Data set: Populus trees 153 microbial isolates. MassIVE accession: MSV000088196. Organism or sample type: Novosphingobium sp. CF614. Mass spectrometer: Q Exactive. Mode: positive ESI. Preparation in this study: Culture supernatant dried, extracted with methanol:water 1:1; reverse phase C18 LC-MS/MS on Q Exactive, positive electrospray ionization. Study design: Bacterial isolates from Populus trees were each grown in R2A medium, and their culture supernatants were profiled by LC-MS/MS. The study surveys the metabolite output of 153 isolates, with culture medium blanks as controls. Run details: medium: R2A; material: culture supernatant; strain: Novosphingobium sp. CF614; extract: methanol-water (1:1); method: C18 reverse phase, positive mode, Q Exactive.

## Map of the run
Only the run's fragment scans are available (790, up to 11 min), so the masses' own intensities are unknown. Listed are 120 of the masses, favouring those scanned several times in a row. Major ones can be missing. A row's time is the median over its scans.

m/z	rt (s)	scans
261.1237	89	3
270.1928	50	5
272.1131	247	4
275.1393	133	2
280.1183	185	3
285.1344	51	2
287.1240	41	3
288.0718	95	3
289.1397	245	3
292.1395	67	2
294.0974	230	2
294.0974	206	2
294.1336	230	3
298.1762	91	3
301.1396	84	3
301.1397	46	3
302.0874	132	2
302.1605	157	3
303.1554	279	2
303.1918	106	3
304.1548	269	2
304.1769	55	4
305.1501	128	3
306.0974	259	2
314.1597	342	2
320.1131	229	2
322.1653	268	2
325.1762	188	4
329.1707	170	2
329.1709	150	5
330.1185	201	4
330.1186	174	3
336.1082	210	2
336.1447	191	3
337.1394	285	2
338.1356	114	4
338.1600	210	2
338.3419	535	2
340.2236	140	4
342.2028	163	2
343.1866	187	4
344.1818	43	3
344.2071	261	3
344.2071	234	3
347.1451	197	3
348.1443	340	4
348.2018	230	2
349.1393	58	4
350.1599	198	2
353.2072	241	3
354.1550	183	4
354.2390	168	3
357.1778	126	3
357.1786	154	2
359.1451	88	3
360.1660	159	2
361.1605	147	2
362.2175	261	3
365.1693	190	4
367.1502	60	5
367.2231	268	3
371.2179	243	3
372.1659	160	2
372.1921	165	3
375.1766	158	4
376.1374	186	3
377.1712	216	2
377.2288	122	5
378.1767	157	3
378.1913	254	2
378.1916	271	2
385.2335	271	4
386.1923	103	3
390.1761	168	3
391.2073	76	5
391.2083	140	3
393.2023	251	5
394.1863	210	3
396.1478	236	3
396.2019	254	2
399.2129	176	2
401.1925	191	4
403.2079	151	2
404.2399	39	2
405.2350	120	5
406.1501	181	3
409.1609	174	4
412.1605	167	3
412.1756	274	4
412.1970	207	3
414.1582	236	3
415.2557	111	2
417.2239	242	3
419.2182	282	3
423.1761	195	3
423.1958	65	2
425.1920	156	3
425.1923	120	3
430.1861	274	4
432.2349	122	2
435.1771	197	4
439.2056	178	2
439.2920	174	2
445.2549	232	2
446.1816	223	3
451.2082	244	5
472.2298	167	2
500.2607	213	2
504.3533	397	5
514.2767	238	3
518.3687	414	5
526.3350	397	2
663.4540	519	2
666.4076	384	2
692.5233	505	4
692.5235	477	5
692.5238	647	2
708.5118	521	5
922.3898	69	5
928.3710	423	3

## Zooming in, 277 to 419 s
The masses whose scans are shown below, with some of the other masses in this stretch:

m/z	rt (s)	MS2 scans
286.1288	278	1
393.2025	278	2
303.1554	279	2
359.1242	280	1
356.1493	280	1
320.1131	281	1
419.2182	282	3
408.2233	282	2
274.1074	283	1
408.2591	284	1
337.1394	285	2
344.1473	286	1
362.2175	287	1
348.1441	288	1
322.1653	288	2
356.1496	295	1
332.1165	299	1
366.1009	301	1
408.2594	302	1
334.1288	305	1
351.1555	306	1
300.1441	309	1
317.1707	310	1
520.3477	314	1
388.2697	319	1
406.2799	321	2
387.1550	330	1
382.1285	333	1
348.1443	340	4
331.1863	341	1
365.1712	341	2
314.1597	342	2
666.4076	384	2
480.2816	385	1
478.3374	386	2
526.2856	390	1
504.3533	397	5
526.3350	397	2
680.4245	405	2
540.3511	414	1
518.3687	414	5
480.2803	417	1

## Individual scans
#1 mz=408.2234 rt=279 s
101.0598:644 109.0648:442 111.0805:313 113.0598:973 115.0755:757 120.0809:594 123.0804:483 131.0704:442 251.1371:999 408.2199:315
Best ion formula, uncertain: C18H34NO9+. Confidence 0.76.
Fragment ions:
101.0598 = C5H9O2+
109.0648 = C7H9O+
111.0805 = C7H11O+
113.0598 = C6H9O2+
115.0755 = C6H11O2+
123.0804 = C8H11O+
131.0704 = C6H11O3+
408.2199 = C18H34NO9+ (precursor)

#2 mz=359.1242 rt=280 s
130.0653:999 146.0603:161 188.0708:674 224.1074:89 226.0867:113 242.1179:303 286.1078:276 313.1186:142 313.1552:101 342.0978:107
C18H19N2O6+; most likely C18H18N2O6 as [M+H]+. No structure assigned. Confidence 0.99. Likely class: Carboxylic acids and derivatives.
Chance of each structure for C18H18N2O6 [M+H]+:
CC1(C)OC(=O)C(=CNC(Cc2c[nH]c3ccccc23)C(=O)O)C(=O)O1: 15%
something else: 85%
Fragment ions:
130.0653 = C9H8N+
146.0603 = C9H8NO+
188.0708 = C11H10NO2+
224.1074 = C15H14NO+
226.0867 = C14H12NO2+
242.1179 = C15H16NO2+
286.1078 = C16H16NO4+ (C2H3NO2 lost)
313.1186 = C17H17N2O4+ (CH2O2 lost)
342.0978 = C18H16NO6+ (NH3 lost)

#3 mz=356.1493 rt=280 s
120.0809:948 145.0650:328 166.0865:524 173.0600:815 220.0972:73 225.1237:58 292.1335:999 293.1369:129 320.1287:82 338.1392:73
C20H22NO5+; most likely C20H21NO5 as [M+H]+. No structure assigned. Confidence 1.00. Likely class: Carboxylic acids and derivatives.
Chance of each structure for C20H21NO5 [M+H]+:
O=C(O)CC(Cc1ccccc1)C(=O)NC(Cc1ccccc1)C(=O)O (in silico): 7%
O=C(CC(Cc1ccccc1)C(=O)O)NC(Cc1ccccc1)C(=O)O (in silico): 5%
something else: 88%
Fragment ions:
120.0809 = C8H10N+
145.0650 = C10H9O+
166.0865 = C9H12NO2+
173.0600 = C11H9O2+
220.0972 = C12H14NO3+
292.1335 = C19H18NO2+ (CH2O2 + H2O lost)
320.1287 = C20H18NO3+ (2 H2O lost)
338.1392 = C20H20NO4+ (H2O lost)

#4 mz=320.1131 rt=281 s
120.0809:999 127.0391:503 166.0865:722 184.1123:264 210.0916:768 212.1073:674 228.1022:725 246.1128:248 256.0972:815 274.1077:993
The ion is C16H18NO6+. Confidence 1.00. Likely class: Carboxylic acids and derivatives.
Fragment ions:
120.0809 = C8H10N+
127.0391 = C6H7O3+
166.0865 = C9H12NO2+
184.1123 = C13H14N+
210.0916 = C14H12NO+
212.1073 = C14H14NO+
228.1022 = C14H14NO2+ (C2H4O4 lost)
246.1128 = C14H16NO3+ (C2H2O3 lost)
256.0972 = C15H14NO3+ (CH2O2 + H2O lost)
274.1077 = C15H16NO4+ (CH2O2 lost)

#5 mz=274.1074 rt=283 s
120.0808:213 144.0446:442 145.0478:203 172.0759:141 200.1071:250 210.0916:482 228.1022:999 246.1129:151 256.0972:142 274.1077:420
The ion is C15H16NO4+. Confidence 0.98. Likely class: Carboxylic acids and derivatives.
Fragment ions:
120.0808 = C8H10N+
144.0446 = C9H6NO+
172.0759 = C11H10NO+
200.1071 = C13H14NO+ (C2H2O3 lost)
210.0916 = C14H12NO+ (CH2O2 + H2O lost)
228.1022 = C14H14NO2+ (CH2O2 lost)
246.1129 = C14H16NO3+ (CO lost)
256.0972 = C15H14NO3+ (H2O lost)
274.1077 = C15H16NO4+ (precursor)

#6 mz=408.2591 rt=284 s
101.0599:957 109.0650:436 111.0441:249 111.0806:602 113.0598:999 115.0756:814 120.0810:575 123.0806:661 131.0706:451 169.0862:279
Best ion formula, uncertain: C19H38NO8+. Confidence 0.77.
Fragment ions:
101.0599 = C5H9O2+
109.0650 = C7H9O+
111.0441 = C6H7O2+
111.0806 = C7H11O+
113.0598 = C6H9O2+
115.0756 = C6H11O2+
123.0806 = C8H11O+
131.0706 = C6H11O3+
169.0862 = C9H13O3+

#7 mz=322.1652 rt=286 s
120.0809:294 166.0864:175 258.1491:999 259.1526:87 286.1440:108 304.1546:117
C17H24NO5+; most likely C17H23NO5 as [M+H]+. No structure assigned. Confidence 0.99. Likely class: Carboxylic acids and derivatives.
Fragment ions:
120.0809 = C8H10N+
166.0864 = C9H12NO2+
258.1491 = C16H20NO2+ (CH2O2 + H2O lost)
286.1440 = C17H20NO3+ (2 H2O lost)
304.1546 = C17H22NO4+ (H2O lost)

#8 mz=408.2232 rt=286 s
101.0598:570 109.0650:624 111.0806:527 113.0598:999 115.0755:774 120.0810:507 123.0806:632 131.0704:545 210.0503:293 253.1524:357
Best ion formula, uncertain: C18H34NO9+. Confidence 0.76.
Fragment ions:
101.0598 = C5H9O2+
109.0650 = C7H9O+
111.0806 = C7H11O+
113.0598 = C6H9O2+
115.0755 = C6H11O2+
123.0806 = C8H11O+
131.0704 = C6H11O3+

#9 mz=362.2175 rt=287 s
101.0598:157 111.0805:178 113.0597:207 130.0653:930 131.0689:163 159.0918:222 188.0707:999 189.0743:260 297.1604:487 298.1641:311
Best ion formula, uncertain: C17H32NO7+. This scan alone may not settle the call. Confidence 0.75.
Fragment ions:
101.0598 = C5H9O2+
111.0805 = C7H11O+
113.0597 = C6H9O2+
188.0707 = C11H10NO2+
298.1641 = C15H24NO5+

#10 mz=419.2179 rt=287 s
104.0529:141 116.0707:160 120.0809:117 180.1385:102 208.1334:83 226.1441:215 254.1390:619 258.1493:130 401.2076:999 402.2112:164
C22H31N2O6+; most likely C22H30N2O6 as [M+H]+. No structure assigned. Confidence 0.95.
Fragment ions:
116.0707 = C5H10NO2+
120.0809 = C8H10N+
180.1385 = C11H18NO+
208.1334 = C12H18NO2+
226.1441 = C12H20NO3+
254.1390 = C13H20NO4+
258.1493 = C16H20NO2+
401.2076 = C22H29N2O5+ (H2O lost)

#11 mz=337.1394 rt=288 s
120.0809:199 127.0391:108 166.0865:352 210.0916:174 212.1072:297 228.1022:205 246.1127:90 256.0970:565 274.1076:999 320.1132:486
The ion is C16H21N2O6+. Confidence 1.00. Likely class: Carboxylic acids and derivatives.
Fragment ions:
120.0809 = C8H10N+
127.0391 = C6H7O3+
166.0865 = C9H12NO2+
210.0916 = C14H12NO+
212.1072 = C14H14NO+
228.1022 = C14H14NO2+
246.1127 = C14H16NO3+ (C2H5NO3 lost)
256.0970 = C15H14NO3+
274.1076 = C15H16NO4+ (CH5NO2 lost)
320.1132 = C16H18NO6+ (NH3 lost)

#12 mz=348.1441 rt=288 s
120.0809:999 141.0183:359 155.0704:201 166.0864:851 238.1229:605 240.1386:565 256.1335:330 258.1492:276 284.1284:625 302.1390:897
C18H22NO6+; most likely C18H21NO6 as [M+H]+. No structure assigned. Confidence 0.98. Likely class: Carboxylic acids and derivatives.
Fragment ions:
120.0809 = C8H10N+
141.0183 = C6H5O4+
155.0704 = C8H11O3+
166.0864 = C9H12NO2+
238.1229 = C16H16NO+
240.1386 = C16H18NO+
256.1335 = C16H18NO2+ (C2H4O4 lost)
258.1492 = C16H20NO2+ (C2H2O4 lost)
284.1284 = C17H18NO3+ (CH2O2 + H2O lost)
302.1390 = C17H20NO4+ (CH2O2 lost)

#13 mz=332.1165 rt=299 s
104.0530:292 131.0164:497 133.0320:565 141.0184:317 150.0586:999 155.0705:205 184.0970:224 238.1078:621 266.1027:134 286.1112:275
C14H22NO6S+; most likely C14H21NO6S as [M+H]+. No structure assigned. Confidence 0.98. Likely class: Carboxylic acids and derivatives.
Fragment ions:
104.0530 = C4H10NS+
131.0164 = C5H7O2S+
133.0320 = C5H9O2S+
141.0184 = C6H5O4+
150.0586 = C5H12NO2S+
155.0705 = C8H11O3+
184.0970 = C9H14NO3+
238.1078 = C12H16NO4+ (C2H6O2S lost)
266.1027 = C13H16NO5+
286.1112 = C13H20NO4S+ (CH2O2 lost)

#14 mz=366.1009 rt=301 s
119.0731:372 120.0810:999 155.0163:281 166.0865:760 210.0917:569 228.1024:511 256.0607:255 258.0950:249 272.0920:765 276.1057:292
C17H20NO6S+; most likely C17H19NO6S as [M+H]+. No structure assigned. Confidence 0.92. Likely class: Carboxylic acids and derivatives.
Fragment ions:
119.0731 = C8H9N+•
120.0810 = C8H10N+
155.0163 = C7H7O2S+
166.0865 = C9H12NO2+
210.0917 = C14H12NO+
228.1024 = C14H14NO2+
256.0607 = C14H10NO4+
258.0950 = C15H16NOS+
272.0920 = C15H14NO4+ (C2H6O2S lost)
276.1057 = C15H18NO2S+ (C2H2O4 lost)

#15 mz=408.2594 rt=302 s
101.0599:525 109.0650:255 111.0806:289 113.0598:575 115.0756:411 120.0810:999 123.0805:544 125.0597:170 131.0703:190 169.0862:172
Best ion formula, uncertain: C19H38NO8+. Confidence 0.81.
Fragment ions:
101.0599 = C5H9O2+
109.0650 = C7H9O+
111.0806 = C7H11O+
113.0598 = C6H9O2+
115.0756 = C6H11O2+
123.0805 = C8H11O+
125.0597 = C7H9O2+
131.0703 = C6H11O3+
169.0862 = C9H13O3+

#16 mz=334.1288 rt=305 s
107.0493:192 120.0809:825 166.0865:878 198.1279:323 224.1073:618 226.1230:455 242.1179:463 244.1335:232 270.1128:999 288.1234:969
The ion is C17H20NO6+. Confidence 1.00. Likely class: Carboxylic acids and derivatives.
Fragment ions:
107.0493 = C7H7O+
120.0809 = C8H10N+
166.0865 = C9H12NO2+
198.1279 = C14H16N+
224.1073 = C15H14NO+
226.1230 = C15H16NO+
242.1179 = C15H16NO2+ (C2H4O4 lost)
244.1335 = C15H18NO2+ (C2H2O4 lost)
270.1128 = C16H16NO3+ (CH2O2 + H2O lost)
288.1234 = C16H18NO4+ (CH2O2 lost)

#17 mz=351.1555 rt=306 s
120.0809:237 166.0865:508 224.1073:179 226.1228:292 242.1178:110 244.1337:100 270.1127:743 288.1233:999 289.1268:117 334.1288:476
The ion is C17H23N2O6+. Confidence 1.00. Likely class: Carboxylic acids and derivatives.
Fragment ions:
120.0809 = C8H10N+
166.0865 = C9H12NO2+
224.1073 = C15H14NO+
226.1228 = C15H16NO+
242.1178 = C15H16NO2+
244.1337 = C15H18NO2+
270.1127 = C16H16NO3+
288.1233 = C16H18NO4+ (CH5NO2 lost)
334.1288 = C17H20NO6+ (NH3 lost)

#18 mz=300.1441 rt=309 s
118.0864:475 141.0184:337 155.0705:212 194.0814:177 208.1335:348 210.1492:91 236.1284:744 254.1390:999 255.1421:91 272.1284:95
The ion is C14H22NO6+. Confidence 1.00. Likely class: Carboxylic acids and derivatives.
Fragment ions:
118.0864 = C5H12NO2+
141.0184 = C6H5O4+
155.0705 = C8H11O3+
194.0814 = C10H12NO3+
208.1335 = C12H18NO2+ (C2H4O4 lost)
210.1492 = C12H20NO2+ (C2H2O4 lost)
236.1284 = C13H18NO3+ (CH2O2 + H2O lost)
254.1390 = C13H20NO4+ (CH2O2 lost)

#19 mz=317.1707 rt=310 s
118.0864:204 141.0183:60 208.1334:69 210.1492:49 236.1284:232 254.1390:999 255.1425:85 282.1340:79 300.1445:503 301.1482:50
C14H25N2O6+; most likely C14H21NO6 as [M+NH4]+. No structure assigned. Confidence 0.99. Likely class: Carboxylic acids and derivatives.
Fragment ions:
118.0864 = C5H12NO2+
141.0183 = C6H5O4+
208.1334 = C12H18NO2+
210.1492 = C12H20NO2+
236.1284 = C13H18NO3+
254.1390 = C13H20NO4+ (CH5NO2 lost)
282.1340 = C14H20NO5+ (H2O + NH3 lost)
300.1445 = C14H22NO6+ (NH3 lost)

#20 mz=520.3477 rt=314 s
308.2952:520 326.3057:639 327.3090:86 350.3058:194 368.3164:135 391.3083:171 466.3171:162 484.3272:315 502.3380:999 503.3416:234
C26H50NO9+; most likely C26H49NO9 as [M+H]+. No structure assigned. Confidence 0.95.
Fragment ions:
308.2952 = C20H38NO+
326.3057 = C20H40NO2+
350.3058 = C22H40NO2+
368.3164 = C22H42NO3+
391.3083 = C24H41NO3+•
466.3171 = C26H44NO6+ (3 H2O lost)
484.3272 = C26H46NO7+ (2 H2O lost)
502.3380 = C26H48NO8+ (H2O lost)

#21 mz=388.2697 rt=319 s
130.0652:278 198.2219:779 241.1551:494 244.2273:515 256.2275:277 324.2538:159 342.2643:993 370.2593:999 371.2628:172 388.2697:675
Best ion formula, uncertain: C20H38NO6+. Confidence 0.82.
Fragment ions:
130.0652 = C9H8N+
198.2219 = C13H28N+
244.2273 = C14H30NO2+
256.2275 = C15H30NO2+
324.2538 = C19H34NO3+ (CH2O2 + H2O lost)
342.2643 = C19H36NO4+ (CH2O2 lost)
370.2593 = C20H36NO5+ (H2O lost)
388.2697 = C20H38NO6+ (precursor)

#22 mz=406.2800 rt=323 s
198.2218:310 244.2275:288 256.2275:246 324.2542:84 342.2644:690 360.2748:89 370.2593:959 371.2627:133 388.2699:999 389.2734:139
C20H40NO7+; most likely C20H39NO7 as [M+H]+. No structure assigned. Confidence 0.99.
Fragment ions:
198.2218 = C13H28N+
244.2275 = C14H30NO2+
256.2275 = C15H30NO2+
324.2542 = C19H34NO3+
342.2644 = C19H36NO4+ (CH2O2 + H2O lost)
360.2748 = C19H38NO5+ (CH2O2 lost)
370.2593 = C20H36NO5+ (2 H2O lost)
388.2699 = C20H38NO6+ (H2O lost)

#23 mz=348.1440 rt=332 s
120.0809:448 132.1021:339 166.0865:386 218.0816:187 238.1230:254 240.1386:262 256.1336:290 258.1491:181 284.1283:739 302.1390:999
C18H22NO6+; most likely C18H21NO6 as [M+H]+. No structure assigned. Confidence 0.96.
Fragment ions:
120.0809 = C8H10N+
132.1021 = C6H14NO2+
166.0865 = C9H12NO2+
218.0816 = C12H12NO3+
238.1230 = C16H16NO+
240.1386 = C16H18NO+
256.1336 = C16H18NO2+ (C2H4O4 lost)
258.1491 = C16H20NO2+ (C2H2O4 lost)
284.1283 = C17H18NO3+ (CH2O2 + H2O lost)
302.1390 = C17H20NO4+ (CH2O2 lost)

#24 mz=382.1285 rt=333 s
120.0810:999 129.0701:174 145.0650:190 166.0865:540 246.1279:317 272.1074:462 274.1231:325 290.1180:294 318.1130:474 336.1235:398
The ion is C21H20NO6+. Confidence 0.98. Likely class: Carboxylic acids and derivatives.
Fragment ions:
120.0810 = C8H10N+
129.0701 = C10H9+
145.0650 = C10H9O+
166.0865 = C9H12NO2+
246.1279 = C18H16N+
272.1074 = C19H14NO+
274.1231 = C19H16NO+
290.1180 = C19H16NO2+ (C2H4O4 lost)
318.1130 = C20H16NO3+ (CH2O2 + H2O lost)
336.1235 = C20H18NO4+ (CH2O2 lost)

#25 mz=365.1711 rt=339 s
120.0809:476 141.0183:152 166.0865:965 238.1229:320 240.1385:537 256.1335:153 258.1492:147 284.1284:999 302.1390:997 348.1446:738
Appears at about the same time as scan 23, and the two masses fit one molecule, C18H21NO6, as [M+H]+ there and [M+NH4]+ here. So this ion is probably C18H25N2O6+.
Fragment ions:
120.0809 = C8H10N+
141.0183 = C6H5O4+
166.0865 = C9H12NO2+
238.1229 = C16H16NO+
240.1385 = C16H18NO+
256.1335 = C16H18NO2+
258.1492 = C16H20NO2+
284.1284 = C17H18NO3+
302.1390 = C17H20NO4+ (CH5NO2 lost)
348.1446 = C18H22NO6+ (NH3 lost)

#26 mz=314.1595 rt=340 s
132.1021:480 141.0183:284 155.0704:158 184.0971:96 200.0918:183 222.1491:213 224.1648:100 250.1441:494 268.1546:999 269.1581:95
The ion is C15H24NO6+. Confidence 1.00. Likely class: Carboxylic acids and derivatives.
Fragment ions:
132.1021 = C6H14NO2+
141.0183 = C6H5O4+
155.0704 = C8H11O3+
184.0971 = C9H14NO3+
200.0918 = C9H14NO4+
222.1491 = C13H20NO2+ (C2H4O4 lost)
224.1648 = C13H22NO2+ (C2H2O4 lost)
250.1441 = C14H20NO3+ (CH2O2 + H2O lost)
268.1546 = C14H22NO4+ (CH2O2 lost)

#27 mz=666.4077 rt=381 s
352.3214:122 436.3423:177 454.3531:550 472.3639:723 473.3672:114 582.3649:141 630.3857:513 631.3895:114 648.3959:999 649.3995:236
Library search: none. No confident formula. Mass differences fit H2O to 648.3959, 2 H2O to 630.3857.

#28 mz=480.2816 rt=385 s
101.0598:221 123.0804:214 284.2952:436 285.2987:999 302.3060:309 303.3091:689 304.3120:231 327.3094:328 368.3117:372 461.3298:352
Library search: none. No confident formula. Low-mass fragments fit 123.0804 C8H11O+, 101.0598 C5H9O2+.

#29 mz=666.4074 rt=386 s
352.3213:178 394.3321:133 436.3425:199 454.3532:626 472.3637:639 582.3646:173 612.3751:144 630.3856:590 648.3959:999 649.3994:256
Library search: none. No confident formula. Mass differences fit H2O to 648.3959, 2 H2O to 630.3856, 3 H2O to 612.3751.

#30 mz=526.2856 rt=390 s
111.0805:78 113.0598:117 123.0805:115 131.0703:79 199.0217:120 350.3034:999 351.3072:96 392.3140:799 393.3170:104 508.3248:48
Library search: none. No confident formula. Low-mass fragments fit 131.0703 C6H11O3+, 123.0805 C8H11O+, 113.0598 C6H9O2+, 111.0805 C7H11O+.

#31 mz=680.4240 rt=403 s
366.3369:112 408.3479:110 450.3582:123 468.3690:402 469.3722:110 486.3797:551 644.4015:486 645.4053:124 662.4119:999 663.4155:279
Best ion formula, uncertain: C33H62NO13+. Confidence 0.72.
Fragment ions:
366.3369 = C23H44NO2+
408.3479 = C25H46NO3+
450.3582 = C27H48NO4+
468.3690 = C27H50NO5+
486.3797 = C27H52NO6+
644.4015 = C33H58NO11+ (2 H2O lost)
662.4119 = C33H60NO12+ (H2O lost)

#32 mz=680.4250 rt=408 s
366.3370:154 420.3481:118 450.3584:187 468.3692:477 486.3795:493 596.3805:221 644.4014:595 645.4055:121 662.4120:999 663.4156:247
Best ion formula, uncertain: C33H62NO13+. Confidence 0.72.
Fragment ions:
366.3370 = C23H44NO2+
420.3481 = C26H46NO3+
450.3584 = C27H48NO4+
468.3692 = C27H50NO5+
486.3795 = C27H52NO6+
596.3805 = C32H54NO9+
644.4014 = C33H58NO11+ (2 H2O lost)
662.4120 = C33H60NO12+ (H2O lost)

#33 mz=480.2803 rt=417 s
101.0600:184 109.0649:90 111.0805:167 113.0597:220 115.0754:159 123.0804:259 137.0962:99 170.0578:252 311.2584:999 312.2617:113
Best ion formula, uncertain: C22H42NO10+. Confidence 0.58.
Fragment ions:
101.0600 = C5H9O2+
109.0649 = C7H9O+
111.0805 = C7H11O+
113.0597 = C6H9O2+
115.0754 = C6H11O2+
123.0804 = C8H11O+
137.0962 = C9H13O+
170.0578 = C8H10O4+•
311.2584 = C19H35O3+

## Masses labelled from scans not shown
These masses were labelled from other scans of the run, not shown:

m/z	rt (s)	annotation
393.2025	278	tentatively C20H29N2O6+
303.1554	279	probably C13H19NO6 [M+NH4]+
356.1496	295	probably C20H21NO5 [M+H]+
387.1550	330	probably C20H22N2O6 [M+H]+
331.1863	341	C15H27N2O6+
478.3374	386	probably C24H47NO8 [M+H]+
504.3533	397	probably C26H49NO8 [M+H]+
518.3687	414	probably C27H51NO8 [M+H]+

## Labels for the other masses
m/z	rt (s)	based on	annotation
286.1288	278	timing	probably [M+H]+ of the molecule that gives 303.1554 (C13H19NO6)
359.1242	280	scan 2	probably C18H18N2O6 [M+H]+
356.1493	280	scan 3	probably C20H21NO5 [M+H]+
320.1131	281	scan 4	C16H18NO6+
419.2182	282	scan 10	probably C22H30N2O6 [M+H]+
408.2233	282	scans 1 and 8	tentatively C18H34NO9+
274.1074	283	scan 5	C15H16NO4+
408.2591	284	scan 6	tentatively C19H38NO8+
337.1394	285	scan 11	C16H21N2O6+
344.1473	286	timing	probably [M+Na]+ of the molecule that gives 322.1653 (C17H23NO5)
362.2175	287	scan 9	tentatively C17H32NO7+
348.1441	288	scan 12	probably C18H21NO6 [M+H]+
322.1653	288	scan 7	probably C17H23NO5 [M+H]+
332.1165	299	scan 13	probably C14H21NO6S [M+H]+
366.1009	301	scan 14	probably C17H19NO6S [M+H]+
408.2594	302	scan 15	tentatively C19H38NO8+
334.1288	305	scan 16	C17H20NO6+
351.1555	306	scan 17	C17H23N2O6+
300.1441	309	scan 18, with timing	probably [M+H]+ of the molecule that gives 317.1707 (C14H21NO6)
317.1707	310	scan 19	probably C14H21NO6 [M+NH4]+
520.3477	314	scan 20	probably C26H49NO9 [M+H]+
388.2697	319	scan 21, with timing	probably [M+H-H2O]+ of the molecule that gives 406.2799 (C20H39NO7)
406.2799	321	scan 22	probably C20H39NO7 [M+H]+
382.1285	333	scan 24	C21H20NO6+
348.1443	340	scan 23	probably C18H21NO6 [M+H]+
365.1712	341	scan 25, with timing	probably [M+NH4]+ of the molecule that gives 348.1443 (C18H21NO6)
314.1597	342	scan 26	C15H24NO6+
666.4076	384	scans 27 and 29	no label
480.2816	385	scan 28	no label
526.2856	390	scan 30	no label
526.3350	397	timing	probably [M+Na]+ of the molecule that gives 504.3533 (C26H49NO8)
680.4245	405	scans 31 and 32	tentatively C33H62NO13+
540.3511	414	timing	probably [M+Na]+ of the molecule that gives 518.3687 (C27H51NO8)
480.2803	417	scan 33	tentatively C22H42NO10+

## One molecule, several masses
- At 279 s, 2 masses probably come from one molecule, C13H19NO6: 303.1554 [M+NH4]+ and 286.1288 [M+H]+.
- At 288 s, 2 masses probably come from one molecule, C17H23NO5: 322.1653 [M+H]+ and 344.1473 [M+Na]+.
- At 310 s, 2 masses probably come from one molecule, C14H21NO6: 317.1707 [M+NH4]+ and 300.1441 [M+H]+.
- At 321 s, 2 masses probably come from one molecule, C20H39NO7: 406.2799 [M+H]+ and 388.2697 [M+H-H2O]+.
- At 340 s, 2 masses probably come from one molecule, C18H21NO6: 348.1443 [M+H]+ and 365.1712 [M+NH4]+.
- At 397 s, 2 masses probably come from one molecule, C26H49NO8: 504.3533 [M+H]+ and 526.3350 [M+Na]+.
- At 414 s, 2 masses probably come from one molecule, C27H51NO8: 518.3687 [M+H]+ and 540.3511 [M+Na]+.